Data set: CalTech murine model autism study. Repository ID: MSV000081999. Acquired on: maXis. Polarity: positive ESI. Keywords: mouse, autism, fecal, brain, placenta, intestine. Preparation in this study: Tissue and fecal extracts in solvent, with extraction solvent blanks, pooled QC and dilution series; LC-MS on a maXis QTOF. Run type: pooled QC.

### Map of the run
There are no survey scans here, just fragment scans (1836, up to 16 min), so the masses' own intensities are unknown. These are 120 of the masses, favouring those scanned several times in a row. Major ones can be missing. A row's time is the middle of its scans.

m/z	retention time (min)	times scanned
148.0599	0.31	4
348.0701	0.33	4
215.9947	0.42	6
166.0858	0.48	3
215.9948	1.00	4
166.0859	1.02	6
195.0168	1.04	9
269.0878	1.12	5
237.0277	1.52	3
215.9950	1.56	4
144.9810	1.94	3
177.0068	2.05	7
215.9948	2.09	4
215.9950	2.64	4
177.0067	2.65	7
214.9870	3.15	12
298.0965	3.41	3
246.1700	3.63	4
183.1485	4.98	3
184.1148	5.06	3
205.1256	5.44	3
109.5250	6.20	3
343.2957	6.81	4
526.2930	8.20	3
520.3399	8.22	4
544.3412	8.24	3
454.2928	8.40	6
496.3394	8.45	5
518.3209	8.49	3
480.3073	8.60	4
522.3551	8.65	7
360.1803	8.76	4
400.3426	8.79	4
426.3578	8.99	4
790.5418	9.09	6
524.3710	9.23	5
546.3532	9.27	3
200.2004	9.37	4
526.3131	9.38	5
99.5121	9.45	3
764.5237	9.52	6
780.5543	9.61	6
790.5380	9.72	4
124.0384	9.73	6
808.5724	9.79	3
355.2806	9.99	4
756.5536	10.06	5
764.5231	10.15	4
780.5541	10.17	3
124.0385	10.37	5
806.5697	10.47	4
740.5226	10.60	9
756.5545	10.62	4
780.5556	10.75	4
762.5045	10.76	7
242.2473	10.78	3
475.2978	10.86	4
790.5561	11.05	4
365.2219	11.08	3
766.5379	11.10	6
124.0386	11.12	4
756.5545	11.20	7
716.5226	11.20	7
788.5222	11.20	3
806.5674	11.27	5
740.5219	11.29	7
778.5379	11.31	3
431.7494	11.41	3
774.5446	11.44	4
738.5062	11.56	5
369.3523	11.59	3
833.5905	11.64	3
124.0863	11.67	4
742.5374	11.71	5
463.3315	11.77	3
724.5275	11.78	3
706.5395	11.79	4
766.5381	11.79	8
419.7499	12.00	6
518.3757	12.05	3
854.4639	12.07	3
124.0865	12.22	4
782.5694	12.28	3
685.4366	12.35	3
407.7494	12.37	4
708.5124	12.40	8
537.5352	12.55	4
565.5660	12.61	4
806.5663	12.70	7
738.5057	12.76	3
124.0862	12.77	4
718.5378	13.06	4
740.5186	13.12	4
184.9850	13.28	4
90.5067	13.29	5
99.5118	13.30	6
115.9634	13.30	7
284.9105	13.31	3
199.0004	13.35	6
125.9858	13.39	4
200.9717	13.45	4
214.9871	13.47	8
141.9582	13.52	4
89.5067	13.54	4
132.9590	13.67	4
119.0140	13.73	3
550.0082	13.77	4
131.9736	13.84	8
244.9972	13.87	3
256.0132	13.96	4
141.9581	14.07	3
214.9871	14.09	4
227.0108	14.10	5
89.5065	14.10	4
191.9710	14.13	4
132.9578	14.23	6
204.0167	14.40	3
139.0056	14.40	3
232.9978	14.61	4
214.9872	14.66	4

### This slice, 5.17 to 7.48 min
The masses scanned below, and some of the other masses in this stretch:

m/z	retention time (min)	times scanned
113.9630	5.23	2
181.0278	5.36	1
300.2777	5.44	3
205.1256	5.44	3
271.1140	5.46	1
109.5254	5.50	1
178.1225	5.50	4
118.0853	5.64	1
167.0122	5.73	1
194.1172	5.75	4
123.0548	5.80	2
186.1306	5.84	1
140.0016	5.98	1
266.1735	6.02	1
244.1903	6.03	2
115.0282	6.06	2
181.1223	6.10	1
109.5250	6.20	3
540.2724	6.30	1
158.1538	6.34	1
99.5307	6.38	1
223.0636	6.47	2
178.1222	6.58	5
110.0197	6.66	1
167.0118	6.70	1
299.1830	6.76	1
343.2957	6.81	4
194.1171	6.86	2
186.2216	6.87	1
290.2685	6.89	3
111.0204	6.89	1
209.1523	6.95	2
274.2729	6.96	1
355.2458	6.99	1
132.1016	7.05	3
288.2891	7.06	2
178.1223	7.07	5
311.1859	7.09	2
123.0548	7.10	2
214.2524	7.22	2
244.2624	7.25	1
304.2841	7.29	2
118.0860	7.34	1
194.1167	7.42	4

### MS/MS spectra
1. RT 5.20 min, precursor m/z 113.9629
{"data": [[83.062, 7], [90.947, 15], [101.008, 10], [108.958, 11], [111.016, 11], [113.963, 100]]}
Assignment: Likely inorganic or metal-containing ion. This scan alone may not settle the call. Confidence 0.63.

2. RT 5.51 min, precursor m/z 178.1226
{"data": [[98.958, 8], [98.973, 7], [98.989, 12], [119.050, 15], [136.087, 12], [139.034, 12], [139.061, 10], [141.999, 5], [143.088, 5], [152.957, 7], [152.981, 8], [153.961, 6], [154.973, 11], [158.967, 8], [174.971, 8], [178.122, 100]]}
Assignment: Tentative composition C11H16NO+.

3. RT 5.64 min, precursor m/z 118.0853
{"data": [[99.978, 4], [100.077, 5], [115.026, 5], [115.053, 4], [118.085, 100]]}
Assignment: Tentative composition C5H12NO2+. This scan alone may not settle the call.

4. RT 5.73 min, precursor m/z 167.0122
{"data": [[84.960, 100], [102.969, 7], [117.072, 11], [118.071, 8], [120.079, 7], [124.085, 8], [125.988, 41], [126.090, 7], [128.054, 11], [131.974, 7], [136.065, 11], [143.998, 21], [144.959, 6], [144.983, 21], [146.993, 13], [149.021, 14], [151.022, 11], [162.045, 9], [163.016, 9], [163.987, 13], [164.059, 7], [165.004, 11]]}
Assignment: Reads as calcium adduct ion (CaC5H7N2O2+). This scan alone may not settle the call. Confidence 0.83.

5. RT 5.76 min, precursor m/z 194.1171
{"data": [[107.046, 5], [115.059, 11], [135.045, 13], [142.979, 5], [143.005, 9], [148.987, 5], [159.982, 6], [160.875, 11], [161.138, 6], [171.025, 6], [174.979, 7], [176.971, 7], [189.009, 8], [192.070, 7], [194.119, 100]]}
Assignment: Tentative composition C11H16NO2+.

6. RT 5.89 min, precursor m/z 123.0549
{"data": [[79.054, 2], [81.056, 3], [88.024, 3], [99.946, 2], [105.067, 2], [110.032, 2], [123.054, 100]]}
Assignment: Tentative composition C6H7N2O+.

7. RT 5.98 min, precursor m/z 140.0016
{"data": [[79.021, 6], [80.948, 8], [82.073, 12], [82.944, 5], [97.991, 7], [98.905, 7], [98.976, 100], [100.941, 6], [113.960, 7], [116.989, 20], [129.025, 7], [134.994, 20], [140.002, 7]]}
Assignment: Likely inorganic or metal-containing ion. Confidence 0.80.

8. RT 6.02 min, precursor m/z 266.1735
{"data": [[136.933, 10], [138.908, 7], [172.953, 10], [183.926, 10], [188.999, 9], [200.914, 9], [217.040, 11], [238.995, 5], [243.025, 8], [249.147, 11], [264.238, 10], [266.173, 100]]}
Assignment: Ion formula C13H25NNaO3+; adduct and structure open. Another ion of the same compound would help confirm this.

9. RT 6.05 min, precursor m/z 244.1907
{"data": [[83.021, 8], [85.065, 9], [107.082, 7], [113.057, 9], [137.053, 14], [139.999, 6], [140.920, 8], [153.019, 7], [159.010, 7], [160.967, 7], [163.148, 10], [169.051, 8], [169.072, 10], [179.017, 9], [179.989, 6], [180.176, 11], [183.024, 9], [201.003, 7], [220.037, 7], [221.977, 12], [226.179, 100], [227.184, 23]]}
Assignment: Tentatively N-Undecanoylglycine, CCCCCCCCCCC(=O)NCC(=O)O or a related isomer (C13H25NO3, [M+H]+). Confidence 0.58.
Candidates for C13H25NO3 [M+H]+, with the chance of each:
  N-Undecanoylglycine, CCCCCCCCCCC(=O)NCC(=O)O: 0.41
  something else: 0.59
Fragment ions:
  85.065: C5H9O+
  163.148: C12H19+
  226.179: C13H24NO2+ (H2O lost)

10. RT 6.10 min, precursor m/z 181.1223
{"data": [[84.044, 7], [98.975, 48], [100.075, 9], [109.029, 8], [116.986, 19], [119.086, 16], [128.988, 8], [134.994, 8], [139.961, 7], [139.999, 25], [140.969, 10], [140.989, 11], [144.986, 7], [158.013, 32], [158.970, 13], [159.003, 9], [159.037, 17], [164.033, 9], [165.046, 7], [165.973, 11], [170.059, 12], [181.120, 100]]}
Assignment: No annotation.

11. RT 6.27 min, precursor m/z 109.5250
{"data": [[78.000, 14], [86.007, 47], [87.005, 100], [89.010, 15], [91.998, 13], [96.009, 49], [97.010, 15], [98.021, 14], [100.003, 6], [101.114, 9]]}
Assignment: Unassigned.

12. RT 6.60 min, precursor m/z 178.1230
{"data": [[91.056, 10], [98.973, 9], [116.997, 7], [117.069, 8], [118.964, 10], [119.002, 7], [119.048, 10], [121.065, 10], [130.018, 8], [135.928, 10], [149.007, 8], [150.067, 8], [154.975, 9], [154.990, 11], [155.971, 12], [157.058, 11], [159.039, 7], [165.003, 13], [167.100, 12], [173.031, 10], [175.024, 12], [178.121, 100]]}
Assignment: Tentative composition C11H16NO+.

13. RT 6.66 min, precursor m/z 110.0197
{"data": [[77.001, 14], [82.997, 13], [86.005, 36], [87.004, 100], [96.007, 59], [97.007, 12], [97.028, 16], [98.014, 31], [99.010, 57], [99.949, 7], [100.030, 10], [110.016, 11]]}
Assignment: Likely inorganic or metal-containing ion. This scan alone may not settle the call. Confidence 0.79.

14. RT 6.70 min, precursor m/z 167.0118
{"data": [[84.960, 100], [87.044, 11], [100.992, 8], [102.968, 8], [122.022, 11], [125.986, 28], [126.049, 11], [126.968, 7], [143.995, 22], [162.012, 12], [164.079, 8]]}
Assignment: Likely inorganic or metal-containing ion. Confidence 0.80.

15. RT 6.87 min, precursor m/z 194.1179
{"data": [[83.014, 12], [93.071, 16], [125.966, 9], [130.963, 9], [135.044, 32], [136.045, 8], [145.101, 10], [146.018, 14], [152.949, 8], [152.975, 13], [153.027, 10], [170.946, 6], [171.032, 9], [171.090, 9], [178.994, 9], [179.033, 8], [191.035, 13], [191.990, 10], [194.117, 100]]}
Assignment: Tentative composition C11H16NO2+.

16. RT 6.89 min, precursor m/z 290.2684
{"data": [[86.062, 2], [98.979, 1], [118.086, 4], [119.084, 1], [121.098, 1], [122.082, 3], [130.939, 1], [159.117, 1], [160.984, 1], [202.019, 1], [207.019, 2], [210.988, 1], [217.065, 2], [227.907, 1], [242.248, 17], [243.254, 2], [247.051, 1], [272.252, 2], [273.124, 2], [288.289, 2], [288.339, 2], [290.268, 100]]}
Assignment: Likely formula C16H35NO3 ([M+H]+, ion C16H36NO3+). Confidence 0.75.
Fragment ions:
  118.086: C5H12NO2+
  119.084: C9H11+
  122.082: C4H12NO3+
  242.248: C15H32NO+ (CH4O2 lost)
  290.268: C16H36NO3+ (precursor)

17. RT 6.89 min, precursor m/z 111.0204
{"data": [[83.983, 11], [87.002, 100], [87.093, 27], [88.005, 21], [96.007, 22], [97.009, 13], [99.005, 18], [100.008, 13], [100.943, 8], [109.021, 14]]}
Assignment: Tentative composition C2H8O3P+. This scan alone may not settle the call. Some main peaks are unassigned, so the spectrum may be mixed.

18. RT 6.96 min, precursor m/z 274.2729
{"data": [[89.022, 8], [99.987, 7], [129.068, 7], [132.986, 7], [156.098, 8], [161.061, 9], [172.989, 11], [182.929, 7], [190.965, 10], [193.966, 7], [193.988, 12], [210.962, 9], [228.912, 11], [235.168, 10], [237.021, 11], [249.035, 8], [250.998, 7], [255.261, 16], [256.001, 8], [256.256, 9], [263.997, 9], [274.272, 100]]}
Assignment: Tentative composition C16H36NO2+. This scan alone may not settle the call.

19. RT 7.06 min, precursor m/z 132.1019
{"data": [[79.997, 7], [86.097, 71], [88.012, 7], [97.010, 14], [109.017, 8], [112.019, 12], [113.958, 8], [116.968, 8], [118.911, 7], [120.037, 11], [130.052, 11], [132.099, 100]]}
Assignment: Neutral losses: CH2O2 to 86.097.

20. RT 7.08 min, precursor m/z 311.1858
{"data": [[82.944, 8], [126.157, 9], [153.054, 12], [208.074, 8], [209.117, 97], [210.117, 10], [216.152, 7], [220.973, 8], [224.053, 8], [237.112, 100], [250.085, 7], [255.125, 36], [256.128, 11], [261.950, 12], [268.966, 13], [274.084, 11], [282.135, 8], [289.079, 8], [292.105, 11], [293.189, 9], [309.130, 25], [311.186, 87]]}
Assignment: Tentative composition C17H27O5+. This scan alone may not settle the call. Confidence 0.77.
Fragment ions:
  153.054: C8H9O3+
  209.117: C12H17O3+
  237.112: C13H17O4+ (C4H10O lost)
  311.186: C17H27O5+ (precursor)

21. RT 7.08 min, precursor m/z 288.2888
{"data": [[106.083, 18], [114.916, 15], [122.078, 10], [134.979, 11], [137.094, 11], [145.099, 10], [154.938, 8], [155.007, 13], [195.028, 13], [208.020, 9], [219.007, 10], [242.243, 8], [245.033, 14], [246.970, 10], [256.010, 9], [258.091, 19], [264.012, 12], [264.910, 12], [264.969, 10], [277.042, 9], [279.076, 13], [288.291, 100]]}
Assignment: Tentative composition C17H38NO2+. This scan alone may not settle the call. Some main peaks are unassigned, so the spectrum may be mixed.

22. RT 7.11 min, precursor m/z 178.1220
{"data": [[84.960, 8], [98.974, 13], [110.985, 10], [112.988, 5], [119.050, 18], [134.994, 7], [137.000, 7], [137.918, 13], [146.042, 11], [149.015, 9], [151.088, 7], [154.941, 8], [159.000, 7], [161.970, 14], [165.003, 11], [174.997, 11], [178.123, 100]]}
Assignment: Ion formula C11H16NO+; adduct and structure open. This scan alone may not settle the call.

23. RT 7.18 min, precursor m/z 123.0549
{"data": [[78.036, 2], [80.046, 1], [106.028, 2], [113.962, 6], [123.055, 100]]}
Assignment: Tentative composition C6H7N2O+. This scan alone may not settle the call.

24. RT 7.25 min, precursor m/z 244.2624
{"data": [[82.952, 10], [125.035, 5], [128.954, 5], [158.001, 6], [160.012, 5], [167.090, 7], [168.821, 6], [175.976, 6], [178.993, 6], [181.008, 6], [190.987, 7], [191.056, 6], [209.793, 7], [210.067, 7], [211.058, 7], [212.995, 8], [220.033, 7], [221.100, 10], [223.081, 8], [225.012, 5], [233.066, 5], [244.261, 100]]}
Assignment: Tentative composition C15H34NO+. This scan alone may not settle the call.

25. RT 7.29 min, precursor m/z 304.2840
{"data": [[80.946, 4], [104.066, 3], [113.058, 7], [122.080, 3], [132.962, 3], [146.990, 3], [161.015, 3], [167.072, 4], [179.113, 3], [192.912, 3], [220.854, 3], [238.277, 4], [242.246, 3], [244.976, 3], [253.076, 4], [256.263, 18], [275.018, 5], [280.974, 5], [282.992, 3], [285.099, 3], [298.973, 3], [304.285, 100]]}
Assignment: Tentative composition C17H38NO3+.

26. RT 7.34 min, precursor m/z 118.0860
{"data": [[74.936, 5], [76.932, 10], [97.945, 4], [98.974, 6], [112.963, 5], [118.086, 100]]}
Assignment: Ion formula C5H12NO2+; adduct and structure open.

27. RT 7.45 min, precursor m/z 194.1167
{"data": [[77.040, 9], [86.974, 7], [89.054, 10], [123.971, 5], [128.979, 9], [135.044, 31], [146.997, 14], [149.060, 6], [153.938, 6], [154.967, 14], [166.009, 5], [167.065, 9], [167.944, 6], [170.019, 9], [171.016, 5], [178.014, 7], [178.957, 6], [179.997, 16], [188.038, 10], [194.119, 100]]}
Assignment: Tentative composition C11H16NO2+. This scan alone may not settle the call.

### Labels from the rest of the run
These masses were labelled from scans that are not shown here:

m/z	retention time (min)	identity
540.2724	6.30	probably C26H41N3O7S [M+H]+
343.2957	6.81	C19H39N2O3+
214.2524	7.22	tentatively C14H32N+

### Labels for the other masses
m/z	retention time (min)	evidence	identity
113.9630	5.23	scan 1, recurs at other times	probably an inorganic or metal-containing ion (perhaps background, or a peak's tail)
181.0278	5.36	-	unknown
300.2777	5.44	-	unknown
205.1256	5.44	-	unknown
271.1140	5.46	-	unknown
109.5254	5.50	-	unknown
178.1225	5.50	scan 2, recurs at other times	tentatively C11H16NO+ (perhaps background, or a peak's tail)
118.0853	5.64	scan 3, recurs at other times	tentatively C5H12NO2+ (perhaps background, or a peak's tail)
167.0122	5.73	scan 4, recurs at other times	probably a calcium adduct ion (perhaps background, or a peak's tail)
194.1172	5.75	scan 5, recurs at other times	tentatively C11H16NO2+ (perhaps background, or a peak's tail)
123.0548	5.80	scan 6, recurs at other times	tentatively C6H7N2O+ (perhaps background, or a peak's tail)
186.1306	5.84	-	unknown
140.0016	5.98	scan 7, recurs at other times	probably an inorganic or metal-containing ion (perhaps background, or a peak's tail)
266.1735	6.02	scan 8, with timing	probably [M+Na]+ of the molecule that gives 244.1903 (tentatively N-Undecanoylglycine or an isomer)
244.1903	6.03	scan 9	tentatively N-Undecanoylglycine or an isomer, C13H25NO3 [M+H]+
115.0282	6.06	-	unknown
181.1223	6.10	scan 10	unknown
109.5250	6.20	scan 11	unknown
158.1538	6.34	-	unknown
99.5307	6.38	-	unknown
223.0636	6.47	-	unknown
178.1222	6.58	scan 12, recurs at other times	tentatively C11H16NO+ (perhaps background, or a peak's tail)
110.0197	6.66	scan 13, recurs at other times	probably an inorganic or metal-containing ion (perhaps background, or a peak's tail)
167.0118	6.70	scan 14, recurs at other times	probably an inorganic or metal-containing ion (perhaps background, or a peak's tail)
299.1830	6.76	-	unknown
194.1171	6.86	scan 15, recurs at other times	tentatively C11H16NO2+ (perhaps background, or a peak's tail)
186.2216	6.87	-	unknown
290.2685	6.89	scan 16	probably C16H35NO3 [M+H]+
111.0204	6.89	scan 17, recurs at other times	tentatively C2H8O3P+ (the spectrum may be mixed) (perhaps background, or a peak's tail)
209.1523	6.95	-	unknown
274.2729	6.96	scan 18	tentatively C16H36NO2+
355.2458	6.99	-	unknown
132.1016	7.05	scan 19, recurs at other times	unknown (perhaps background, or a peak's tail)
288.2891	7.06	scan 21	tentatively C17H38NO2+ (the spectrum may be mixed)
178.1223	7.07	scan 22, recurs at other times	probably C11H16NO+ (perhaps background, or a peak's tail)
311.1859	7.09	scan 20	tentatively C17H27O5+
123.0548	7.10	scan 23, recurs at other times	tentatively C6H7N2O+ (perhaps background, or a peak's tail)
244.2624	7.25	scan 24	tentatively C15H34NO+
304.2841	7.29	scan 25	tentatively C17H38NO3+
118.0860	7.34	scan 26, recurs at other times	probably C5H12NO2+ (perhaps background, or a peak's tail)
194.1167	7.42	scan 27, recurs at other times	tentatively C11H16NO2+ (perhaps background, or a peak's tail)

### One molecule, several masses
- At 6.03 min, 2 masses probably come from one molecule, tentatively N-Undecanoylglycine or an isomer (C13H25NO3): 244.1903 [M+H]+ and 266.1735 [M+Na]+.